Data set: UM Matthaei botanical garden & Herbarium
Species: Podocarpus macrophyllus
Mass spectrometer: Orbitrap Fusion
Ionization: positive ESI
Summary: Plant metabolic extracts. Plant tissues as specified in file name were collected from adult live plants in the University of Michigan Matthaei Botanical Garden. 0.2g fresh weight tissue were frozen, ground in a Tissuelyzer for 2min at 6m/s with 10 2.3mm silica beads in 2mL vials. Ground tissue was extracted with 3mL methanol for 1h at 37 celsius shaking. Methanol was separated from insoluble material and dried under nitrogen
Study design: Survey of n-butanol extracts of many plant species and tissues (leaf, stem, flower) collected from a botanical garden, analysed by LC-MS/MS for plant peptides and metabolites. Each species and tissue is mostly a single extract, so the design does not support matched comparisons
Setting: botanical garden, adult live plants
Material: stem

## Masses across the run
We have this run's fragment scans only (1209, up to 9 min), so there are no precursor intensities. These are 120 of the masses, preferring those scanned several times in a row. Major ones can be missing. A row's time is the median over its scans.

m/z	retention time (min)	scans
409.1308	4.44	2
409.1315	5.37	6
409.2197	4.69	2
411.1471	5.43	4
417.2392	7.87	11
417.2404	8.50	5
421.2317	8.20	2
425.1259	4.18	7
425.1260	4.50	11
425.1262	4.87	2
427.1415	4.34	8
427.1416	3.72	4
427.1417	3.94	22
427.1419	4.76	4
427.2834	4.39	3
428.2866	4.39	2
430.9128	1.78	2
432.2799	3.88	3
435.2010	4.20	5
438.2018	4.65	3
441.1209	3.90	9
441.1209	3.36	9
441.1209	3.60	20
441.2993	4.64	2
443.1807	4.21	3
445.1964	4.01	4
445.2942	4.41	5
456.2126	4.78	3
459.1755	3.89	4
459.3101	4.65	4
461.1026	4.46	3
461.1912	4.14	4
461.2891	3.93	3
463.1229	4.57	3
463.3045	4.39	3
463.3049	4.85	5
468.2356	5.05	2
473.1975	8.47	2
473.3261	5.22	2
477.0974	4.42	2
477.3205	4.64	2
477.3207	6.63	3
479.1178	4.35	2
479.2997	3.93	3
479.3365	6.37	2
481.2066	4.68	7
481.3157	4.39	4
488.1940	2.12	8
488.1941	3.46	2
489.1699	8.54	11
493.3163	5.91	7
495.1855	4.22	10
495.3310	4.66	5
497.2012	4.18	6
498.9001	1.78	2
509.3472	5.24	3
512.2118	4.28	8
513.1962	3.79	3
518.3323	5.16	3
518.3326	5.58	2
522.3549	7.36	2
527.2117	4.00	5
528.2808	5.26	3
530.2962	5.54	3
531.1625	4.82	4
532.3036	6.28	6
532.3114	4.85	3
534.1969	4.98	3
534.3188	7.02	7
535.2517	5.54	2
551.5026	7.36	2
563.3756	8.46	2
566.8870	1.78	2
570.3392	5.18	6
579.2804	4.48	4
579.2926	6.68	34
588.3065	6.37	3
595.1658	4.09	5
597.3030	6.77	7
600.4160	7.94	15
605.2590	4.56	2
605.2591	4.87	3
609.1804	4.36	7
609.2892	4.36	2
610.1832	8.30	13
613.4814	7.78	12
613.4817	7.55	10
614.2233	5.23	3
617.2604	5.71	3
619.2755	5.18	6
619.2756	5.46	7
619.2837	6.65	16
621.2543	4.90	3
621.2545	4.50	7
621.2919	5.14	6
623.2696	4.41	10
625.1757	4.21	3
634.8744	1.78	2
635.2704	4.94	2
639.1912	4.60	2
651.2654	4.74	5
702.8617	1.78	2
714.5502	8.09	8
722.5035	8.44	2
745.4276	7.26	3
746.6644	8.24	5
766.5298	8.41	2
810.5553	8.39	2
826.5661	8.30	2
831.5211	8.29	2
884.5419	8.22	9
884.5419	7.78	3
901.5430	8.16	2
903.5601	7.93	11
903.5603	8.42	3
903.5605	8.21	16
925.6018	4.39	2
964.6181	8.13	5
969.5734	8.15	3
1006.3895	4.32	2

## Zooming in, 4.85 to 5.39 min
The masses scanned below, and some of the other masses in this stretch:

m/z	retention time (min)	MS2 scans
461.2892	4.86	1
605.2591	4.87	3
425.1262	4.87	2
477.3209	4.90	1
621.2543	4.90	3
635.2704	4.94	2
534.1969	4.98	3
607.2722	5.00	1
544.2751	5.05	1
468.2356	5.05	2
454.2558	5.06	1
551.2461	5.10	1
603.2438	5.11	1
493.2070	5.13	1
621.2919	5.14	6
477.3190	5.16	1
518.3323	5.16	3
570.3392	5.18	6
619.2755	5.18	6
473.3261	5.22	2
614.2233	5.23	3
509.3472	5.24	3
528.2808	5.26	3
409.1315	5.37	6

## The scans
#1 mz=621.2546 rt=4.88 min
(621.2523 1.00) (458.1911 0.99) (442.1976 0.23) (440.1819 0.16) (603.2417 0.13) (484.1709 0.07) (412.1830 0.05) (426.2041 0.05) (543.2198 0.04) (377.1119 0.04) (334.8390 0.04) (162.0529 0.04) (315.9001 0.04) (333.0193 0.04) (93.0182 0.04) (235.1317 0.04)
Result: Ranked ion formulas (unconfirmed): C32H40ClF2N2O6+ 0.78; C32H37N4O9+ 0.21. The first would be C32H39ClF2N2O6 as [M+H]+. If C32H40ClF2N2O6+: assigned product ions: 603.2417 C32H38ClF2N2O5+, 484.1709 C24H29ClF2NO5+, 442.1976 C29H26F2NO+, 440.1819 C29H24F2NO+, 377.1119 C21H20ClF2O2+.

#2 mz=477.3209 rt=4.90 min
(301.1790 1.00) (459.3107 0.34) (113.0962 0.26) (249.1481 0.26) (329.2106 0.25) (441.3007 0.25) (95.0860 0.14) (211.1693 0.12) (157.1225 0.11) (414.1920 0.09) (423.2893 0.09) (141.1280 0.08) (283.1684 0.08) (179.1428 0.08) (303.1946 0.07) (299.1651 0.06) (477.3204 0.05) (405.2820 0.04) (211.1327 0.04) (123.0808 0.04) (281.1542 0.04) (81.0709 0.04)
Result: Composition C28H45O6+; not identified further. Likely class: Steroids and steroid derivatives.
Peak assignments:
  m/z 95.0860 C7H11+
  m/z 113.0962 C7H13O+
  m/z 123.0808 C8H11O+
  m/z 141.1280 C9H17O+
  m/z 157.1225 C9H17O2+
  m/z 179.1428 C12H19O+
  m/z 211.1327 C12H19O3+
  m/z 211.1693 C13H23O2+
  m/z 249.1481 C15H21O3+
  m/z 329.2106 C21H29O3+
  m/z 423.2893 C28H39O3+ (loss of 3 H2O)
  m/z 441.3007 C28H41O4+ (loss of 2 H2O)
  m/z 459.3107 C28H43O5+ (loss of H2O)
  m/z 477.3204 C28H45O6+ precursor

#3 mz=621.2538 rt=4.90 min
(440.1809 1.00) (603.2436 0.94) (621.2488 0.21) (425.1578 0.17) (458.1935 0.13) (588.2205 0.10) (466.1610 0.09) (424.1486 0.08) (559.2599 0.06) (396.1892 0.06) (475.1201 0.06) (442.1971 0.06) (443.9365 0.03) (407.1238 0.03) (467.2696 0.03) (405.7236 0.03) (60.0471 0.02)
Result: Tentative composition C31H41O13+. This ion alone may not settle the call.

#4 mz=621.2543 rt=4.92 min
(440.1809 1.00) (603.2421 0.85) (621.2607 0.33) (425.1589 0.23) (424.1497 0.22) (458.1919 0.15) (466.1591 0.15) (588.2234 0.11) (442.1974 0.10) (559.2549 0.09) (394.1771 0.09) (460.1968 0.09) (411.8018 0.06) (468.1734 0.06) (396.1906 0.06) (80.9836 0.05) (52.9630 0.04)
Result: Ranked ion formulas (unconfirmed): C32H40ClF2N2O6+ 0.50.

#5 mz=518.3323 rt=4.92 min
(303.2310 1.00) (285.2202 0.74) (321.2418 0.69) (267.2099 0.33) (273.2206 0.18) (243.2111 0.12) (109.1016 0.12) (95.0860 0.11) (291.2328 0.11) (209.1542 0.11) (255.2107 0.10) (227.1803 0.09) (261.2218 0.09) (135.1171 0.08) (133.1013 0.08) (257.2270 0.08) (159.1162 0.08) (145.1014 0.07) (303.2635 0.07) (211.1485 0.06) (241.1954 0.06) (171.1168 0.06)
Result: Likely formula C26H44O9 ([M+NH4]+, ion C26H48NO9+).

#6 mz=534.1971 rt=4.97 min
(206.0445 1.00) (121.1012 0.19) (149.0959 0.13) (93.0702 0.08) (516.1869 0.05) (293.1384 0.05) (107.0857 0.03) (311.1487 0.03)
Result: Tentative composition C26H32NO11+.
Peak assignments:
  m/z 93.0702 C7H9+
  m/z 121.1012 C9H13+
  m/z 149.0959 C10H13O+
  m/z 206.0445 C10H8NO4+
  m/z 293.1384 C16H21O5+
  m/z 516.1869 C26H30NO10+ (loss of H2O)

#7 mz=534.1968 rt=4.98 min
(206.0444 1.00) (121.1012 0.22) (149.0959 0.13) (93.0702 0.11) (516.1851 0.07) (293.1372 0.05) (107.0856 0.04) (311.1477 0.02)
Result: Tentative composition C26H32NO11+. Likely class: Saccharolipids.
Peak assignments:
  m/z 93.0702 C7H9+
  m/z 121.1012 C9H13+
  m/z 149.0959 C10H13O+
  m/z 206.0444 C10H8NO4+

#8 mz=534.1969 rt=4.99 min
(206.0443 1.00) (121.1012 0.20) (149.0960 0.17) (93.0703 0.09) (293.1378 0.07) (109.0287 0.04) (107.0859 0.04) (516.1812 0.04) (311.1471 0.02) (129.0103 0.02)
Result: Tentative composition C26H32NO11+.
Peak assignments:
  m/z 93.0703 C7H9+
  m/z 107.0859 C8H11+
  m/z 109.0287 C6H5O2+
  m/z 121.1012 C9H13+
  m/z 149.0960 C10H13O+
  m/z 206.0443 C10H8NO4+
  m/z 293.1378 C16H21O5+

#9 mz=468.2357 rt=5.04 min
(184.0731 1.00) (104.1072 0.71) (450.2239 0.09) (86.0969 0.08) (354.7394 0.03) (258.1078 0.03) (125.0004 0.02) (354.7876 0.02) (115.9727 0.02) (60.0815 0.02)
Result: Tentatively the lipid LPC 12:2;O2 (C20H38NO9P, [M+H]+).
Peak assignments:
  m/z 86.0969 C5H12N+
  m/z 104.1072 C5H14NO+
  m/z 184.0731 C5H15NO4P+

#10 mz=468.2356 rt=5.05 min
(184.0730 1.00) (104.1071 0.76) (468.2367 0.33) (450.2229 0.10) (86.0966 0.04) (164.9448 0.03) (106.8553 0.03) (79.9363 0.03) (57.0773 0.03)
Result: Tentatively the lipid LPC 12:2;O2 (C20H38NO9P, [M+H]+).
Peak assignments:
  m/z 104.1071 C5H14NO+
  m/z 184.0730 C5H15NO4P+
  m/z 468.2367 C20H39NO9P+ precursor

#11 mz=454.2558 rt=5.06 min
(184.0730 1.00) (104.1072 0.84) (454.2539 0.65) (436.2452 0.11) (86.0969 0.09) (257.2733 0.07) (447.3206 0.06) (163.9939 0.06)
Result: Losses from the precursor: H2O to 436.2452. Ranked ion formulas (unconfirmed): C20H41NO8P+ 0.84; C25H37NNaO5+ 0.12. The first would be C20H40NO8P as [M+H]+. If C20H41NO8P+: fragment formulas: 436.2452 C20H39NO7P+, 184.0730 C5H15NO4P+, 104.1072 C5H14NO+, 86.0969 C5H12N+.

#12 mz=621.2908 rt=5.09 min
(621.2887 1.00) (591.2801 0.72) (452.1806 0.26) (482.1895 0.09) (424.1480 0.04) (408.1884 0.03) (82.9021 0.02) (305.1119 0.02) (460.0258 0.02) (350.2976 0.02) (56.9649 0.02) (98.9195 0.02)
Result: Likely formula C32H44O12 ([M+H]+, ion C32H45O12+). Likely class: Steroids and steroid derivatives. A better scan would help confirm this.
Ranked candidates for C32H44O12 [M+H]+:
  Lanceotoxin A, CC(=O)OC12CCC3C(CCC4(C)C(c5ccc(=O)oc5)CCC34O)C1(C=O)CCC(OC(=O)C(O)C(O)C(O)C(C)O)C2 (7%)
  CC(=O)OC1C(O)C(CO)OC(OC2CCC3(C=O)C4CCC5(C)C(c6ccc(=O)oc6)CCC5(O)C4CCC3(O)C2)C1O (in silico) (4%)
  not listed (89%)
Peak assignments:
  m/z 591.2801 C31H43O11+ (loss of CH2O)
  m/z 621.2887 C32H45O12+ precursor

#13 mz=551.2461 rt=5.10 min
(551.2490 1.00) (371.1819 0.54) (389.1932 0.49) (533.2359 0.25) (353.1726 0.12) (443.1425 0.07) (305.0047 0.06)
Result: Composition C26H40NaO11+; not identified further.
Peak assignments:
  m/z 353.1726 C20H26NaO4+
  m/z 389.1932 C20H30NaO6+
  m/z 533.2359 C26H38NaO10+ (loss of H2O)
  m/z 551.2490 C26H40NaO11+ precursor

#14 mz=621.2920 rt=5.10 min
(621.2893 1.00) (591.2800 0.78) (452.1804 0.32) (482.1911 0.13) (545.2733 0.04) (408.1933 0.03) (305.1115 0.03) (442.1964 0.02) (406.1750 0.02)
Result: Likely formula C32H44O12 ([M+H]+, ion C32H45O12+). A better scan would help confirm this.
Ranked candidates for C32H44O12 [M+H]+:
  Lanceotoxin A, CC(=O)OC12CCC3C(CCC4(C)C(c5ccc(=O)oc5)CCC34O)C1(C=O)CCC(OC(=O)C(O)C(O)C(O)C(C)O)C2 (6%)
  CC(=O)OC1C(O)C(CO)OC(OC2CCC3(C=O)C4CCC5(C)C(c6ccc(=O)oc6)CCC5(O)C4CCC3(O)C2)C1O (in silico) (4%)
  not listed (90%)
Peak assignments:
  m/z 545.2733 C30H41O9+ (loss of C2H4O3)
  m/z 591.2800 C31H43O11+ (loss of CH2O)
  m/z 621.2893 C32H45O12+ precursor

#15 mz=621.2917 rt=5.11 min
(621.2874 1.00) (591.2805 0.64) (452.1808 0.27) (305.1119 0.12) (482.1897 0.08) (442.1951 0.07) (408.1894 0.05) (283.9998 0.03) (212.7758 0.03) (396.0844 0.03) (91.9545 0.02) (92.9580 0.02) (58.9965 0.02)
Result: Likely formula C32H44O12 ([M+H]+, ion C32H45O12+). A better scan would help confirm this.
Ranked candidates for C32H44O12 [M+H]+:
  Lanceotoxin A, CC(=O)OC12CCC3C(CCC4(C)C(c5ccc(=O)oc5)CCC34O)C1(C=O)CCC(OC(=O)C(O)C(O)C(O)C(C)O)C2 (6%)
  CC(=O)OC1C(O)C(CO)OC(OC2CCC3(C=O)C4CCC5(C)C(c6ccc(=O)oc6)CCC5(O)C4CCC3(O)C2)C1O (in silico) (4%)
  not listed (90%)
Peak assignments:
  m/z 591.2805 C31H43O11+ (loss of CH2O)
  m/z 621.2874 C32H45O12+ precursor

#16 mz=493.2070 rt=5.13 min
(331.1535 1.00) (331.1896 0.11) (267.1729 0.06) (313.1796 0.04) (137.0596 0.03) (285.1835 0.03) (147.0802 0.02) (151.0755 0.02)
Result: Tentative composition C25H33O10+. A better scan would help confirm this.
Peak assignments:
  m/z 313.1796 C20H25O3+
  m/z 331.1535 C19H23O5+
  m/z 331.1896 C20H27O4+

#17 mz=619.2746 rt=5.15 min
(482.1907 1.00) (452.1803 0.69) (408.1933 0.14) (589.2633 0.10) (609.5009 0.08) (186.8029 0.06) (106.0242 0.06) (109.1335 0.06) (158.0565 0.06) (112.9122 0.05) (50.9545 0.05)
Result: Likely formula C33H38N4O8 ([M+H]+, ion C33H39N4O8+).

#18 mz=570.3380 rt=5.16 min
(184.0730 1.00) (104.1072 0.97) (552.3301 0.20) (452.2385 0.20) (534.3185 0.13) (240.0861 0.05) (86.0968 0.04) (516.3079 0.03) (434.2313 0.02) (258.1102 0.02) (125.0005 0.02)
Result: Tentatively the lipid LPC 18:1;O3 (C26H52NO10P, [M+H]+).
Peak assignments:
  m/z 86.0968 C5H12N+
  m/z 104.1072 C5H14NO+
  m/z 184.0730 C5H15NO4P+
  m/z 240.0861 C11H14NO5+
  m/z 534.3185 C26H49NO8P+ (loss of 2 H2O)
  m/z 552.3301 C26H51NO9P+ (loss of H2O)

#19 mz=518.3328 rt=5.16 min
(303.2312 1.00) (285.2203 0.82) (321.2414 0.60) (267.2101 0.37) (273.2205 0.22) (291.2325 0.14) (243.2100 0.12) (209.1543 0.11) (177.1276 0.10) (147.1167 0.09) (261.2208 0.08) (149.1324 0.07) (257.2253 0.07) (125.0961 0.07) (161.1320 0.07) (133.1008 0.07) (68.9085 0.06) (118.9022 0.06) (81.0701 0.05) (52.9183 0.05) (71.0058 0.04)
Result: Likely formula C26H44O9 ([M+NH4]+, ion C26H48NO9+). Some main peaks are unassigned, so the spectrum may be mixed.

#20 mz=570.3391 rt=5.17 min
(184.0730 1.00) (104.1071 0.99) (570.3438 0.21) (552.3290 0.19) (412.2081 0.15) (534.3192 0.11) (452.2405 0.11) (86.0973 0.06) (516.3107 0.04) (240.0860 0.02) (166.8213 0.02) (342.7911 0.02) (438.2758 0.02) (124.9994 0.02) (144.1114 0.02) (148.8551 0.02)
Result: Tentatively the lipid LPC 18:1;O3 (C26H52NO10P, [M+H]+).
Peak assignments:
  m/z 86.0973 C5H12N+
  m/z 104.1071 C5H14NO+
  m/z 184.0730 C5H15NO4P+
  m/z 452.2405 C20H39NO8P+
  m/z 534.3192 C26H49NO8P+ (loss of 2 H2O)
  m/z 552.3290 C26H51NO9P+ (loss of H2O)
  m/z 570.3438 C26H53NO10P+ precursor

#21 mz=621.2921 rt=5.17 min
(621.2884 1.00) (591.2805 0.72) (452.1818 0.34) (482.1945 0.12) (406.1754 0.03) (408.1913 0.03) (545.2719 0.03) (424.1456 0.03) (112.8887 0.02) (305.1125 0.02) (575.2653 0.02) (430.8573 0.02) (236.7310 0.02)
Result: Tentative composition C32H45O12+. A better scan would help confirm this.
Peak assignments:
  m/z 591.2805 C31H43O11+ (loss of CH2O)
  m/z 621.2884 C32H45O12+ precursor

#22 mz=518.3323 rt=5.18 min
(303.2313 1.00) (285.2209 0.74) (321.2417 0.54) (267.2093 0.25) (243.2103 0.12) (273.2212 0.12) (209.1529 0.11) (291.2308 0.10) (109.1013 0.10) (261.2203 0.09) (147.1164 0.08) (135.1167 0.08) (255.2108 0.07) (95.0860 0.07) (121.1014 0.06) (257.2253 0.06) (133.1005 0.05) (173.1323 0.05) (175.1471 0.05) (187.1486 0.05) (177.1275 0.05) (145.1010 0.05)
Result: Likely formula C26H44O9 ([M+NH4]+, ion C26H48NO9+). Some main peaks are unassigned, so the spectrum may be mixed.

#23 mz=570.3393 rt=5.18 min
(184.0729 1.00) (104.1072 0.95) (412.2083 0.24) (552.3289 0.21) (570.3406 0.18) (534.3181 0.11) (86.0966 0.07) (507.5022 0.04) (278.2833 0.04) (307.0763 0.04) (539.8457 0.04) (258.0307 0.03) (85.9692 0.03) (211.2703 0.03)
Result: Tentatively the lipid LPC 18:1;O3 (C26H52NO10P, [M+H]+).
Peak assignments:
  m/z 86.0966 C5H12N+
  m/z 104.1072 C5H14NO+
  m/z 184.0729 C5H15NO4P+
  m/z 534.3181 C26H49NO8P+ (loss of 2 H2O)
  m/z 552.3289 C26H51NO9P+ (loss of H2O)
  m/z 570.3406 C26H53NO10P+ precursor

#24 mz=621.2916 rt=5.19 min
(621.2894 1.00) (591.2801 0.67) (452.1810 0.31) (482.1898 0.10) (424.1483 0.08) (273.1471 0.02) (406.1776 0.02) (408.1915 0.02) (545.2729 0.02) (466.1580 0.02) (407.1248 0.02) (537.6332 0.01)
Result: Tentative composition C32H45O12+. A better scan would help confirm this.
Peak assignments:
  m/z 591.2801 C31H43O11+ (loss of CH2O)
  m/z 621.2894 C32H45O12+ precursor

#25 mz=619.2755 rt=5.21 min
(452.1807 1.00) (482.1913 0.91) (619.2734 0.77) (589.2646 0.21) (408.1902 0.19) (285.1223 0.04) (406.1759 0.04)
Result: Likely formula C33H38N4O8 ([M+H]+, ion C33H39N4O8+).
Peak assignments:
  m/z 408.1902 C20H28N2O7+•
  m/z 452.1807 C24H26N3O6+
  m/z 482.1913 C25H28N3O7+
  m/z 589.2646 C32H37N4O7+ (loss of CH2O)
  m/z 619.2734 C33H39N4O8+ precursor

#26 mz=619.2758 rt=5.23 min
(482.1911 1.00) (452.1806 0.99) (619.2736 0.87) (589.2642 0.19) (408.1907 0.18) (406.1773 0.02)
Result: Likely formula C33H38N4O8 ([M+H]+, ion C33H39N4O8+).
Peak assignments:
  m/z 408.1907 C20H28N2O7+•
  m/z 452.1806 C24H26N3O6+
  m/z 482.1911 C25H28N3O7+
  m/z 619.2736 C33H39N4O8+ precursor

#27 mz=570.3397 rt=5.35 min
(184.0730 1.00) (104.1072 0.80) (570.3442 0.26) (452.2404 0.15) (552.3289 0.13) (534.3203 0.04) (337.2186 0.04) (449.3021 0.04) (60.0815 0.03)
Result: Tentatively the lipid LPC 18:1;O3 (C26H52NO10P, [M+H]+).
Peak assignments:
  m/z 104.1072 C5H14NO+
  m/z 184.0730 C5H15NO4P+
  m/z 452.2404 C20H39NO8P+
  m/z 534.3203 C26H49NO8P+ (loss of 2 H2O)
  m/z 552.3289 C26H51NO9P+ (loss of H2O)
  m/z 570.3442 C26H53NO10P+ precursor

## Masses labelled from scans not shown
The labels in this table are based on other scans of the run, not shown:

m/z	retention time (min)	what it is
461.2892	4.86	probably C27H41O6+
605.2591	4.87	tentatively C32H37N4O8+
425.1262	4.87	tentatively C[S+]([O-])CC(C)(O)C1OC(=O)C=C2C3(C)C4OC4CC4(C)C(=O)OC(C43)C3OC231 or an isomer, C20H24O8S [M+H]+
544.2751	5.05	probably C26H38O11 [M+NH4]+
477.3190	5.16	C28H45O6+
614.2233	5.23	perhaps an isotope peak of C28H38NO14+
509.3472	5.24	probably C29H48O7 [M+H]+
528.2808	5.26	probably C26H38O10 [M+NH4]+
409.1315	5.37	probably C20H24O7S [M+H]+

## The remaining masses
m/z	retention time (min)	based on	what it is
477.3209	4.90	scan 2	C28H45O6+
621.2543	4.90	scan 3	tentatively C31H41O13+
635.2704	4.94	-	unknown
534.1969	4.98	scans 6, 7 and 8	tentatively C26H32NO11+
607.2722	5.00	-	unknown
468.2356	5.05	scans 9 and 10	tentatively LPC 12:2;O2, C20H38NO9P [M+H]+
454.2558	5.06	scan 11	unknown
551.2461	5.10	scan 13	C26H40NaO11+
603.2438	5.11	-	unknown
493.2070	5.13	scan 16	tentatively C25H33O10+
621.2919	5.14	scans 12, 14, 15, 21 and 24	probably C32H44O12 [M+H]+
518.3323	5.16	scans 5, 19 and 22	probably C26H44O9 [M+NH4]+
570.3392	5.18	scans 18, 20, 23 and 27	tentatively LPC 18:1;O3, C26H52NO10P [M+H]+
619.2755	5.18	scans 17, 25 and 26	probably C33H38N4O8 [M+H]+
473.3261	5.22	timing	probably [M+H-2H2O]+ of the molecule that gives 509.3472 (C29H48O7)

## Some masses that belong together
- At 5.24 min, 2 masses probably come from one molecule, C29H48O7: 509.3472 [M+H]+ and 473.3261 [M+H-2H2O]+.